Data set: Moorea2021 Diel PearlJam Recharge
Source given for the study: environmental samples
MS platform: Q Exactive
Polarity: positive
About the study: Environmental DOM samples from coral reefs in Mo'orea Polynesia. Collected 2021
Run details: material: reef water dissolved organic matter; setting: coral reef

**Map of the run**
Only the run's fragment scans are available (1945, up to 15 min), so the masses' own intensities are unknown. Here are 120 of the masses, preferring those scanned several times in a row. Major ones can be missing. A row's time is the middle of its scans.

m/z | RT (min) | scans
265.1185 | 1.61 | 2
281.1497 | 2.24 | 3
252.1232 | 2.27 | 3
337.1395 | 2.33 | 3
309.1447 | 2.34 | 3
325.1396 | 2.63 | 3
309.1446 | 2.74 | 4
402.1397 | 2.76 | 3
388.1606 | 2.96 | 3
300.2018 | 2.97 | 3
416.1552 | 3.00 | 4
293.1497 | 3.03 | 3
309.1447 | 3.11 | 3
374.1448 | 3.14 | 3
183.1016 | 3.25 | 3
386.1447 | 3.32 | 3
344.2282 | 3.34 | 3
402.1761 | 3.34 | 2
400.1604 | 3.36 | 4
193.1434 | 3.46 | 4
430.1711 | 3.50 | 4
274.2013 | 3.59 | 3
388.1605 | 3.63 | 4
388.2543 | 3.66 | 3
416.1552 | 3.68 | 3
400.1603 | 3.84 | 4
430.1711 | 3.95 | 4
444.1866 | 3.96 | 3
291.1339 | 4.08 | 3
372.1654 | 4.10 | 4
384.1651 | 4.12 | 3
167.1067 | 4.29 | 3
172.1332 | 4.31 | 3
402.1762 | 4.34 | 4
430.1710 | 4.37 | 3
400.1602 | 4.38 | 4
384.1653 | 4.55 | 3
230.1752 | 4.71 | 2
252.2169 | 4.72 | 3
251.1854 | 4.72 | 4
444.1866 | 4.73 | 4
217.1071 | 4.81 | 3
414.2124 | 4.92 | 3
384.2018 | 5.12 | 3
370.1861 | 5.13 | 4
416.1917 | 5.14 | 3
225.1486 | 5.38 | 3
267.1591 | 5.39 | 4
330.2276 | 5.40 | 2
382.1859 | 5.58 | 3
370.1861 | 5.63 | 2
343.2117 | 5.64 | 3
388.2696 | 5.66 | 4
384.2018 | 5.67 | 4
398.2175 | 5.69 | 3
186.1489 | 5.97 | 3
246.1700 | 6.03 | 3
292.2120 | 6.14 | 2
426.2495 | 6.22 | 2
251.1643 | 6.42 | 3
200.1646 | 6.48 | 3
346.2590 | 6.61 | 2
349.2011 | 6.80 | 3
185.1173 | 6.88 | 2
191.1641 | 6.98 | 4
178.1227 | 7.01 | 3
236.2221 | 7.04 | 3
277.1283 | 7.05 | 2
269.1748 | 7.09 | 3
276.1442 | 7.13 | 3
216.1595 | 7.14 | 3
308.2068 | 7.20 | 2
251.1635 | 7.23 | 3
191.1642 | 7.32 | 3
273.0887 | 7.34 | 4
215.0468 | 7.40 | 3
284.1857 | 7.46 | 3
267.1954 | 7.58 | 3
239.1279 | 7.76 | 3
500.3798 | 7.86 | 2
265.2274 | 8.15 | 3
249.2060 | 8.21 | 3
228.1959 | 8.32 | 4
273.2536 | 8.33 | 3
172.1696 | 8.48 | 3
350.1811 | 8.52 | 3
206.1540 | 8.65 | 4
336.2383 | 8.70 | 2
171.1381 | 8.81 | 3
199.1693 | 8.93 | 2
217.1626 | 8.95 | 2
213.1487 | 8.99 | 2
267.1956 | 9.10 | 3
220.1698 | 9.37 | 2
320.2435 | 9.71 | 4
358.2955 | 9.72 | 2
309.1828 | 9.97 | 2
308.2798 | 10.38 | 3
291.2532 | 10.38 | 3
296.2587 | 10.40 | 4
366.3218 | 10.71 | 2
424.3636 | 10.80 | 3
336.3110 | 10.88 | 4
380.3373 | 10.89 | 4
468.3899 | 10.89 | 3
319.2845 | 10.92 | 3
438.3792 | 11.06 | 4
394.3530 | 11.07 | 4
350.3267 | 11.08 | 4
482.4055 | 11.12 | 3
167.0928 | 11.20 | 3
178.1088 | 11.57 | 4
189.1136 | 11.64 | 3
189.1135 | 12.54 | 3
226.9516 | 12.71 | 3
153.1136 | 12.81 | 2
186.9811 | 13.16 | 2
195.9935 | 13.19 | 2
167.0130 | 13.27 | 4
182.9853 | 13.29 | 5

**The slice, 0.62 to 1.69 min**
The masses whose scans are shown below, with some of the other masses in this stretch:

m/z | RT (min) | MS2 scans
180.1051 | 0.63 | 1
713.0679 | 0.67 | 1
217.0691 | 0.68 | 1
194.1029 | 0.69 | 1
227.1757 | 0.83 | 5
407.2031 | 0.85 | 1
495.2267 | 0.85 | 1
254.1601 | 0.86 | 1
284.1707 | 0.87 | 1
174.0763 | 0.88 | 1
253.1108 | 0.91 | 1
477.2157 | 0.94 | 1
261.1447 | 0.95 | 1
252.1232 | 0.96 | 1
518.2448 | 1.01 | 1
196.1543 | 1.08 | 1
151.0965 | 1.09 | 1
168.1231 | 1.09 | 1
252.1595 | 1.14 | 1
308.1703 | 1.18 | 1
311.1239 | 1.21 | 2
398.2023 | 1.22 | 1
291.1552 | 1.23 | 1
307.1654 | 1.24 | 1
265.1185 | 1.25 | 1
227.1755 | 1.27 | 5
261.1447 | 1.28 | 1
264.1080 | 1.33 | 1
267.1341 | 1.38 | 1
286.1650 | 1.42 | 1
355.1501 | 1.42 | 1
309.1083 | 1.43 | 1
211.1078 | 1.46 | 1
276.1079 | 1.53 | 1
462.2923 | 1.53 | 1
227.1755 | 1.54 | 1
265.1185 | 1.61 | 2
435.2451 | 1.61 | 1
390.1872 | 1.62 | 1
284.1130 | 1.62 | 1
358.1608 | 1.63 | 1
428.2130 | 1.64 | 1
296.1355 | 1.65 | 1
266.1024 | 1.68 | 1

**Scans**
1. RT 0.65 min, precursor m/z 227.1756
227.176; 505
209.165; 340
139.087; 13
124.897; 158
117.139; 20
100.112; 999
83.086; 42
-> The ion is C12H23N2O2+.
Peak formulas, by exact mass: 83.086 = C6H11+ (loss of C6H12N2O2); 100.112 = C6H14N+ (loss of C6H9NO2); 209.165 = C12H21N2O+ (loss of H2O); 227.176 = C12H23N2O2+ (precursor)

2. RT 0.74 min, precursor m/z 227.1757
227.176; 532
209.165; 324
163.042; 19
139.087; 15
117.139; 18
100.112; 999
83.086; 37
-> The ion is C12H23N2O2+.
Peak formulas, by exact mass: 100.112 = C6H14N+ (loss of C6H9NO2); 209.165 = C12H21N2O+ (loss of H2O); 227.176 = C12H23N2O2+ (precursor)

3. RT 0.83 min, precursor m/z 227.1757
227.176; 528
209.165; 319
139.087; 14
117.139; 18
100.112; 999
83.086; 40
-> The ion is C12H23N2O2+.
Peak formulas, by exact mass: 100.112 = C6H14N+ (loss of C6H9NO2); 209.165 = C12H21N2O+ (loss of H2O); 227.176 = C12H23N2O2+ (precursor)

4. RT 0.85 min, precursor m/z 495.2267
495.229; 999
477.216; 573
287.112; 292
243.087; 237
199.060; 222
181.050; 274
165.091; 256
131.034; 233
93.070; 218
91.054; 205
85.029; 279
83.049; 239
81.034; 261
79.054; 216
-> Neutral losses: H2O to 477.216. Fragments with one fitting formula: 165.091 C10H13O2+, 131.034 C5H7O4+, 93.070 C7H9+, 91.054 C7H7+, 85.029 C4H5O2+, 83.049 C5H7O+, 81.034 C5H5O+, 79.054 C6H7+. Possible markers: 91.054 (benzyl or tropylium). Tentative formulas, best first: C22H39O10S+, score 0.20.

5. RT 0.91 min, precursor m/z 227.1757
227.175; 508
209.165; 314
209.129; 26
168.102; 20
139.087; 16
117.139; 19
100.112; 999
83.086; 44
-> The ion is C12H23N2O2+.
Peak formulas, by exact mass: 83.086 = C6H11+ (loss of C6H12N2O2); 100.112 = C6H14N+ (loss of C6H9NO2); 209.165 = C12H21N2O+ (loss of H2O); 227.175 = C12H23N2O2+ (precursor)

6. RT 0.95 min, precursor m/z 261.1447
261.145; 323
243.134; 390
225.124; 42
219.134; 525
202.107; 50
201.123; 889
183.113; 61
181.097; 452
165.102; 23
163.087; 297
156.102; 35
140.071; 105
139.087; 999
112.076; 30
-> C11H21N2O5+; most likely C11H20N2O5 as [M+H]+. No structure assigned.
Peak formulas, by exact mass: 139.087 = C7H11N2O+ (loss of C4H10O4); 140.071 = C7H10NO2+ (loss of C4H11NO3); 163.087 = C9H11N2O+; 181.097 = C9H13N2O2+; 183.113 = C9H15N2O2+ (loss of C2H6O3); 201.123 = C9H17N2O3+ (loss of C2H4O2); 202.107 = C9H16NO4+ (loss of C2H5NO); 219.134 = C9H19N2O4+ (loss of C2H2O); 225.124 = C11H17N2O3+ (loss of 2 H2O); 243.134 = C11H19N2O4+ (loss of H2O); 261.145 = C11H21N2O5+ (precursor)
Structure candidates for C11H20N2O5 [M+H]+, most likely first: pochonicine, CC(=O)NCC1C(O)C(O)C2C(O)CC(CO)N12: 0.12; other: 0.88

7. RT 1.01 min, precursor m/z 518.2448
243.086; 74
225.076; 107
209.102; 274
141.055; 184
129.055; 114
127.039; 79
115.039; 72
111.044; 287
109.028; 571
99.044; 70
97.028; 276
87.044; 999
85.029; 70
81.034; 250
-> C20H40NO14+; most likely C20H36O14 as [M+NH4]+. No structure assigned. Likely class: Organooxygen compounds.
Peak formulas, by exact mass: 81.034 = C5H5O+; 85.029 = C4H5O2+; 87.044 = C4H7O2+; 97.028 = C5H5O2+; 99.044 = C5H7O2+; 109.028 = C6H5O2+; 111.044 = C6H7O2+; 115.039 = C5H7O3+; 127.039 = C6H7O3+; 129.055 = C6H9O3+; 141.055 = C7H9O3+; 209.102 = C8H17O6+; 225.076 = C11H13O5+; 243.086 = C11H15O6+

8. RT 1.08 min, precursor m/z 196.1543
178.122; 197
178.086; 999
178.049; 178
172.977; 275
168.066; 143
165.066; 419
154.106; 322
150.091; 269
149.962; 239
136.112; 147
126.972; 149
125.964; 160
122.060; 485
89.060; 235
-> Ion formula probably C8H22NO4+. A better scan would help confirm this.

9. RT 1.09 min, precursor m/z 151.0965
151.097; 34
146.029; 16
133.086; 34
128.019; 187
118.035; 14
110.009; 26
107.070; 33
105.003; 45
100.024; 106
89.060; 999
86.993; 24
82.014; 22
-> Likely Triethylene glycol, OCCOCCOCCO (C6H14O4, [M+H]+). Likely class: Organooxygen compounds.
Peak formulas, by exact mass: 89.060 = C4H9O2+ (piece *CCOCCO); 151.097 = C6H15O4+ (precursor)
Structure candidates for C6H14O4 [M+H]+, most likely first: Triethylene glycol, OCCOCCOCCO: 0.80; other: 0.20

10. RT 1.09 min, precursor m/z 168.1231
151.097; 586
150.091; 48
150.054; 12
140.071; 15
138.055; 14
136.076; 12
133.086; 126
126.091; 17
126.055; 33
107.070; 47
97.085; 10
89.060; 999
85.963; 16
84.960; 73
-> Comes out with scan 9, and together they fit one molecule, C6H14O4, as [M+H]+ there and [M+NH4]+ here. Likely Triethylene glycol, OCCOCCOCCO (C6H14O4, [M+NH4]+). Likely class: Organooxygen compounds.
Peak formulas, by exact mass: 89.060 = C4H9O2+ (piece *CCOCCO); 107.070 = C4H11O3+ (piece *OCCOCCO); 133.086 = C6H13O3+ (loss of H2O + NH3); 151.097 = C6H15O4+ (loss of NH3)
Structure candidates for C6H14O4 [M+NH4]+, most likely first: Triethylene glycol, OCCOCCOCCO: 0.80; other: 0.20

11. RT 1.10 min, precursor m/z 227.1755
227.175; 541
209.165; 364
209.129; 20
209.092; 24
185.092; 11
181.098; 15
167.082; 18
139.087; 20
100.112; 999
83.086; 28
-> The ion is C12H23N2O2+.
Peak formulas, by exact mass: 100.112 = C6H14N+ (loss of C6H9NO2); 209.165 = C12H21N2O+ (loss of H2O); 227.175 = C12H23N2O2+ (precursor)

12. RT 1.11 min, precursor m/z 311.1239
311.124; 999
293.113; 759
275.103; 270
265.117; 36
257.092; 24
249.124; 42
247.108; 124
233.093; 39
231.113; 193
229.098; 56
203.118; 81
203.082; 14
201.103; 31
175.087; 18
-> C14H19N2O6+; most likely C14H18N2O6 as [M+H]+. No structure assigned.
Peak formulas, by exact mass: 201.103 = C12H13N2O+ (loss of C2H6O5); 203.118 = C12H15N2O+ (loss of C2H4O5); 229.098 = C13H13N2O2+; 231.113 = C13H15N2O2+ (loss of CH4O4); 233.093 = C12H13N2O3+ (loss of C2H6O3); 247.108 = C13H15N2O3+ (loss of CH2O2 + H2O); 249.124 = C13H17N2O3+ (loss of CH2O3); 275.103 = C14H15N2O4+ (loss of 2 H2O); 293.113 = C14H17N2O5+ (loss of H2O); 311.124 = C14H19N2O6+ (precursor)
Structure candidates for C14H18N2O6 [M+H]+, most likely first: O=C(O)CCCNC1=CC(=O)C(NCCCC(=O)O)=CC1=O: 0.14; O=C(O)CCCCNC=CC1=CC(C(=O)O)=NC(C(=O)O)C1 (in silico): 0.06; other: 0.80

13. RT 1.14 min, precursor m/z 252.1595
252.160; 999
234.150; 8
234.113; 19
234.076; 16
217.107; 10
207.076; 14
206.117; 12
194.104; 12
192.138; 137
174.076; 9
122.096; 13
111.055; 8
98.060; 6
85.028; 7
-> C14H22NO3+; most likely C14H21NO3 as [M+H]+. No structure assigned.
Peak formulas, by exact mass: 85.028 = C4H5O2+ (loss of C10H17NO); 98.060 = C5H8NO+ (loss of C9H14O2); 122.096 = C8H12N+ (loss of C6H10O3); 192.138 = C12H18NO+ (loss of C2H4O2); 206.117 = C12H16NO2+ (loss of C2H6O); 234.150 = C14H20NO2+ (loss of H2O); 252.160 = C14H22NO3+ (precursor)

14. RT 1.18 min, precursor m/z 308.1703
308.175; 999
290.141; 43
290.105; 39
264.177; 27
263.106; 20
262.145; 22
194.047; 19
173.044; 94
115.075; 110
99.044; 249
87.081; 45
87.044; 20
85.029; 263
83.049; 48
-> Fragments with one fitting formula: 115.075 C6H11O2+, 99.044 C5H7O2+, 87.081 C5H11O+, 87.044 C4H7O2+, 85.029 C4H5O2+, 83.049 C5H7O+. Tentative formulas, best first: C13H26NO7+, score 0.50.

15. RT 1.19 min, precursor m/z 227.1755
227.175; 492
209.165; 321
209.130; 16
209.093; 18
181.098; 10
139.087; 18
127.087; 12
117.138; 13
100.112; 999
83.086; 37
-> The ion is C12H23N2O2+.
Peak formulas, by exact mass: 100.112 = C6H14N+ (loss of C6H9NO2); 209.165 = C12H21N2O+ (loss of H2O); 227.175 = C12H23N2O2+ (precursor)

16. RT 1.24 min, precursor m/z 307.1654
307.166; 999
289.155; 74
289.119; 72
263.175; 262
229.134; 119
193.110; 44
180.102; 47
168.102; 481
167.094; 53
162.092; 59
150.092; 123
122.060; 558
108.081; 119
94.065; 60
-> C16H23N2O4+; most likely C16H22N2O4 as [M+H]+. No structure assigned.
Peak formulas, by exact mass: 94.065 = C6H8N+; 108.081 = C7H10N+ (loss of C9H13NO4); 122.060 = C7H8NO+ (loss of C9H15NO3); 150.092 = C9H12NO+ (loss of C7H11NO3); 162.092 = C10H12NO+ (loss of C6H11NO3); 168.102 = C9H14NO2+ (loss of C7H9NO2); 180.102 = C10H14NO2+ (loss of C6H9NO2); 229.134 = C14H17N2O+ (loss of C2H6O3); 263.175 = C15H23N2O2+ (loss of CO2); 289.155 = C16H21N2O3+ (loss of H2O); 307.166 = C16H23N2O4+ (precursor)
Structure candidates for C16H19NO4 [M+NH4]+, most likely first: Benzoylecgonine, CN1C2CCC1C(C(=O)O)C(OC(=O)c1ccccc1)C2: 0.14; other: 0.86

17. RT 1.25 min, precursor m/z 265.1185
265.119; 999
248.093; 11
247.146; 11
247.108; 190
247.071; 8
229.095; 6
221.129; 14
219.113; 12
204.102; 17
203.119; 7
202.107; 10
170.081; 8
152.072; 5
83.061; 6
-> C13H17N2O4+; most likely C13H16N2O4 as [M+H]+. No structure assigned.
Peak formulas, by exact mass: 170.081 = C8H12NO3+ (loss of C5H5NO); 204.102 = C12H14NO2+ (loss of CH3NO2); 219.113 = C12H15N2O2+ (loss of CH2O2); 221.129 = C12H17N2O2+ (loss of CO2); 247.108 = C13H15N2O3+ (loss of H2O); 248.093 = C13H14NO4+ (loss of NH3); 265.119 = C13H17N2O4+ (precursor)

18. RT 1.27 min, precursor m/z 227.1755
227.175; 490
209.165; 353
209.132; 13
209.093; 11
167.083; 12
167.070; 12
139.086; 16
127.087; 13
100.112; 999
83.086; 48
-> The ion is C12H23N2O2+.
Peak formulas, by exact mass: 83.086 = C6H11+ (loss of C6H12N2O2); 100.112 = C6H14N+ (loss of C6H9NO2); 209.165 = C12H21N2O+ (loss of H2O); 227.175 = C12H23N2O2+ (precursor)

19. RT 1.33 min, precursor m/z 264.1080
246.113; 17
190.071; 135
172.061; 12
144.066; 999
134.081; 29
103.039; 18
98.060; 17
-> C10H18NO7+; most likely C10H17NO7 as [M+H]+. No structure assigned.
Peak formulas, by exact mass: 144.066 = C6H10NO3+ (loss of C4H8O4); 190.071 = C7H12NO5+ (loss of C3H6O2)
Structure candidates for C10H17NO7 [M+H]+, most likely first: CC(O)C(NC(CCCC(=O)O)C(=O)O)C(=O)O: 0.10; 2-acetamido-5-(2,3-dihydroxypropoxy)-5-oxopentanoic acid, CC(=O)NC(CCC(=O)OCC(O)CO)C(=O)O: 0.08; other: 0.82

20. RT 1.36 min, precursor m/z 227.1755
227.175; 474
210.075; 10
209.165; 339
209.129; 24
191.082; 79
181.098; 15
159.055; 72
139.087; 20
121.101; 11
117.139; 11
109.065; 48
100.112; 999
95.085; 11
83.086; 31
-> The ion is C12H23N2O2+.
Peak formulas, by exact mass: 100.112 = C6H14N+ (loss of C6H9NO2); 109.065 = C7H9O+ (loss of C5H14N2O); 209.165 = C12H21N2O+ (loss of H2O); 227.175 = C12H23N2O2+ (precursor)

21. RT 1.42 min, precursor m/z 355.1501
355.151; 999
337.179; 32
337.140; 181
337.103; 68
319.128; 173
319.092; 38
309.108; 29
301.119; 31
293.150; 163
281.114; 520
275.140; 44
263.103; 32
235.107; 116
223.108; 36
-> C16H23N2O7+; most likely C16H22N2O7 as [M+H]+. No structure assigned.
Peak formulas, by exact mass: 223.108 = C11H15N2O3+ (loss of C5H8O4); 235.107 = C12H15N2O3+ (loss of C4H8O4); 263.103 = C13H15N2O4+ (loss of C3H8O3); 275.140 = C15H19N2O3+ (loss of CH4O4); 281.114 = C13H17N2O5+ (loss of C3H6O2); 293.150 = C15H21N2O4+ (loss of CH2O3); 301.119 = C16H17N2O4+ (loss of 3 H2O); 309.108 = C14H17N2O6+ (loss of C2H6O); 337.140 = C16H21N2O6+ (loss of H2O); 355.151 = C16H23N2O7+ (precursor)

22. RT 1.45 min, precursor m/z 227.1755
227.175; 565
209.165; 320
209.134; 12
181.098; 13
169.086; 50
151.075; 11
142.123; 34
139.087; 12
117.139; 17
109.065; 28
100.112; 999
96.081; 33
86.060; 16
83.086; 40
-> The ion is C12H23N2O2+.
Peak formulas, by exact mass: 83.086 = C6H11+ (loss of C6H12N2O2); 100.112 = C6H14N+ (loss of C6H9NO2); 209.165 = C12H21N2O+ (loss of H2O); 227.175 = C12H23N2O2+ (precursor)

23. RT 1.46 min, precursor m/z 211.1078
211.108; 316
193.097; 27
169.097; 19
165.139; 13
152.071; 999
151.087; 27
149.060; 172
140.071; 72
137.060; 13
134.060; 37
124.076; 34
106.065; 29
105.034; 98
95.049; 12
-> C10H15N2O3+; most likely C10H14N2O3 as [M+H]+. No structure assigned.
Peak formulas, by exact mass: 105.034 = C7H5O+ (loss of C3H10N2O2); 140.071 = C7H10NO2+ (loss of C3H5NO); 149.060 = C9H9O2+ (loss of CH6N2O); 152.071 = C8H10NO2+ (loss of C2H5NO); 211.108 = C10H15N2O3+ (precursor)

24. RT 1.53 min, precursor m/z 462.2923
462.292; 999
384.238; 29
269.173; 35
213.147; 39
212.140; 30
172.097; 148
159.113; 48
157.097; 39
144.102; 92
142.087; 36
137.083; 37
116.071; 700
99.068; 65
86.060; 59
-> Fragments with one fitting formula: 172.097 C8H14NO3+, 159.113 C7H15N2O2+, 157.097 C7H13N2O2+, 144.102 C7H14NO2+, 142.087 C7H12NO2+, 116.071 C5H10NO2+, 86.060 C4H8NO+. Tentative formulas, best first: C20H40N5O7+, score 0.18.

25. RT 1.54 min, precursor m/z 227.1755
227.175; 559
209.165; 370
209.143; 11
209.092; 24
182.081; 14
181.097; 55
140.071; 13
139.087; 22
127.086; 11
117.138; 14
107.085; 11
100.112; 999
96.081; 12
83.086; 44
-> The ion is C12H23N2O2+.
Peak formulas, by exact mass: 83.086 = C6H11+ (loss of C6H12N2O2); 100.112 = C6H14N+ (loss of C6H9NO2); 209.165 = C12H21N2O+ (loss of H2O); 227.175 = C12H23N2O2+ (precursor)

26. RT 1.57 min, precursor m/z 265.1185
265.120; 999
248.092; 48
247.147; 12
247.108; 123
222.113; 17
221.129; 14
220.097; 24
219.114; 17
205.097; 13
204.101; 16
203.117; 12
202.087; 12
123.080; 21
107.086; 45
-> The ion is C13H17N2O4+.
Peak formulas, by exact mass: 107.086 = C8H11+ (loss of C5H6N2O4); 123.080 = C8H11O+ (loss of C5H6N2O3); 202.087 = C12H12NO2+ (loss of CH5NO2); 203.117 = C12H15N2O+ (loss of CH2O3); 204.101 = C12H14NO2+ (loss of CH3NO2); 205.097 = C11H13N2O2+ (loss of C2H4O2); 220.097 = C12H14NO3+ (loss of CH3NO); 221.129 = C12H17N2O2+ (loss of CO2); 222.113 = C12H16NO3+ (loss of HNCO); 247.108 = C13H15N2O3+ (loss of H2O); 248.092 = C13H14NO4+ (loss of NH3); 265.120 = C13H17N2O4+ (precursor)
Structure candidates for C13H16N2O4 [M+H]+, most likely first: CC1(O)CC2C3CC(C2C(=N)O1)C1C(=N)OC(=O)C31: 0.07; COc1ccc(C2=NNC(=O)CC2CO)cc1OC: 0.04; CCC(=N)c1cc2c(c(=O)[nH]1)COC(=O)C2(O)CC: 0.04; other: 0.85

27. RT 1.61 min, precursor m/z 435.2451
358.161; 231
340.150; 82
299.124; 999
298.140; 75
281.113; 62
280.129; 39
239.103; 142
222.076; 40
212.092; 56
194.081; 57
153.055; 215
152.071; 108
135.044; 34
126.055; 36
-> Fragments with one fitting formula: 153.055 C8H9O3+, 152.071 C8H10NO2+.

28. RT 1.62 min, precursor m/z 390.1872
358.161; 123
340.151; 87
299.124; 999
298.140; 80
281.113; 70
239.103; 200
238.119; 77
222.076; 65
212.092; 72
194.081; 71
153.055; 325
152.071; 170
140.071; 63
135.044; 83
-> Neutral losses: CH4O to 358.161, C3H9NO2 to 299.124. Fragments with one fitting formula: 153.055 C8H9O3+, 152.071 C8H10NO2+, 140.071 C7H10NO2+.

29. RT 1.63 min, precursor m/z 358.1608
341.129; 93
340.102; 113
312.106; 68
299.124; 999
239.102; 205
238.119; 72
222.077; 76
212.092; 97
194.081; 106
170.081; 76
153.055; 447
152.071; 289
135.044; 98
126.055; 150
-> Fragments with one fitting formula: 170.081 C8H12NO3+, 153.055 C8H9O3+, 152.071 C8H10NO2+, 126.055 C6H8NO2+. Tentative formulas, best first: C15H24N3O7+, score 0.34.

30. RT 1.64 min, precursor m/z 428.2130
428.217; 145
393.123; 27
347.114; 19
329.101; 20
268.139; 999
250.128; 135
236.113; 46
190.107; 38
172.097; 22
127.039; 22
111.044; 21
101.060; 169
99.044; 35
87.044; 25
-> Tentative formulas, best first: C17H34NO11+, score 0.82. The first would be C17H30O11 as [M+NH4]+. Under C17H34NO11+: assigned ions: 268.139 C10H22NO7+, 250.128 C10H20NO6+, 236.113 C9H18NO6+, 101.060 C5H9O2+.

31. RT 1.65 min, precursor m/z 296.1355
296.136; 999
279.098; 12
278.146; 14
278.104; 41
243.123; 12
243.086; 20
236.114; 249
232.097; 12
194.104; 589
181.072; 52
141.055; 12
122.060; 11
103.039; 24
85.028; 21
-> Ion formula probably C12H18N5O4+.
Peak formulas, by exact mass: 103.039 = C4H7O3+ (loss of C8H11N5O); 181.072 = C7H9N4O2+ (loss of C5H9NO2); 194.104 = C8H12N5O+ (loss of C4H6O3); 236.114 = C10H14N5O2+ (loss of C2H4O2); 296.136 = C12H18N5O4+ (precursor)

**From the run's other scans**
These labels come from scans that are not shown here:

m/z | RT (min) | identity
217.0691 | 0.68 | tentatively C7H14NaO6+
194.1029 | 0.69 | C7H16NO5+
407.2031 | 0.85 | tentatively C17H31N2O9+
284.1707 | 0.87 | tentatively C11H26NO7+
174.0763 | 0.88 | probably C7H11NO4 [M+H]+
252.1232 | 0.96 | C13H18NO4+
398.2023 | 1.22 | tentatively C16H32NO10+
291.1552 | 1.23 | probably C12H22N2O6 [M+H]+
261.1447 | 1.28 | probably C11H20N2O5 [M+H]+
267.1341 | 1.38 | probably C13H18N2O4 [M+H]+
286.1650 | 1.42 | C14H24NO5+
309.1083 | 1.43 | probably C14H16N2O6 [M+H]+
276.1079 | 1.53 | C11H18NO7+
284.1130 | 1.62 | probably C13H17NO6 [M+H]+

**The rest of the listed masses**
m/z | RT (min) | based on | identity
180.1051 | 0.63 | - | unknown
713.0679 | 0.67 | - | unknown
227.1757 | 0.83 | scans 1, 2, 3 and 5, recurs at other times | C12H23N2O2+ (perhaps background, or a peak's tail)
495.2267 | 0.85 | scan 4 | unknown
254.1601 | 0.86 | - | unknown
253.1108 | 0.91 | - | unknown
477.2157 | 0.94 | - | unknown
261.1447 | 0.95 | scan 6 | probably C11H20N2O5 [M+H]+
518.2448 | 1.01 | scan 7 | probably C20H36O14 [M+NH4]+
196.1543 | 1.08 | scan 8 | tentatively C8H22NO4+
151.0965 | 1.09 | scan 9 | likely Triethylene glycol, C6H14O4 [M+H]+, usually a lab contaminant
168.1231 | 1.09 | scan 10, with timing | probably [M+NH4]+ of the molecule that gives 151.0965 (likely Triethylene glycol), usually a lab contaminant
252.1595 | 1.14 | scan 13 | probably C14H21NO3 [M+H]+
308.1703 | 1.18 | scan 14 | unknown
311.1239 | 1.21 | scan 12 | probably C14H18N2O6 [M+H]+
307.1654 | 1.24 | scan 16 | probably C16H22N2O4 [M+H]+
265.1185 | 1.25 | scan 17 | probably C13H16N2O4 [M+H]+
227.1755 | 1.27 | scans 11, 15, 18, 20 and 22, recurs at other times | C12H23N2O2+ (perhaps background, or a peak's tail)
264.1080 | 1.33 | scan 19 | probably C10H17NO7 [M+H]+
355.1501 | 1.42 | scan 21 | probably C16H22N2O7 [M+H]+
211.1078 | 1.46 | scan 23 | probably C10H14N2O3 [M+H]+
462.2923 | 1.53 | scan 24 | unknown
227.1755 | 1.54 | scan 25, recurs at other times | C12H23N2O2+ (perhaps background, or a peak's tail)
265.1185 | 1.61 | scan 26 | C13H17N2O4+
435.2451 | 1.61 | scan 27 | unknown
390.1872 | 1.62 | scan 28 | unknown
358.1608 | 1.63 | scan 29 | unknown
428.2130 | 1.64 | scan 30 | unknown
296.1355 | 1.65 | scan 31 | tentatively C12H18N5O4+
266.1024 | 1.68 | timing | probably [M+H-H2O]+ of the molecule that gives 284.1130 (C13H17NO6)

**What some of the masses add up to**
- At 1.09 min, 2 masses probably come from one molecule, likely Triethylene glycol (C6H14O4), usually a lab contaminant: 151.0965 [M+H]+ and 168.1231 [M+NH4]+.
- At 1.62 min, 2 masses probably come from one molecule, C13H17NO6: 284.1130 [M+H]+ and 266.1024 [M+H-H2O]+.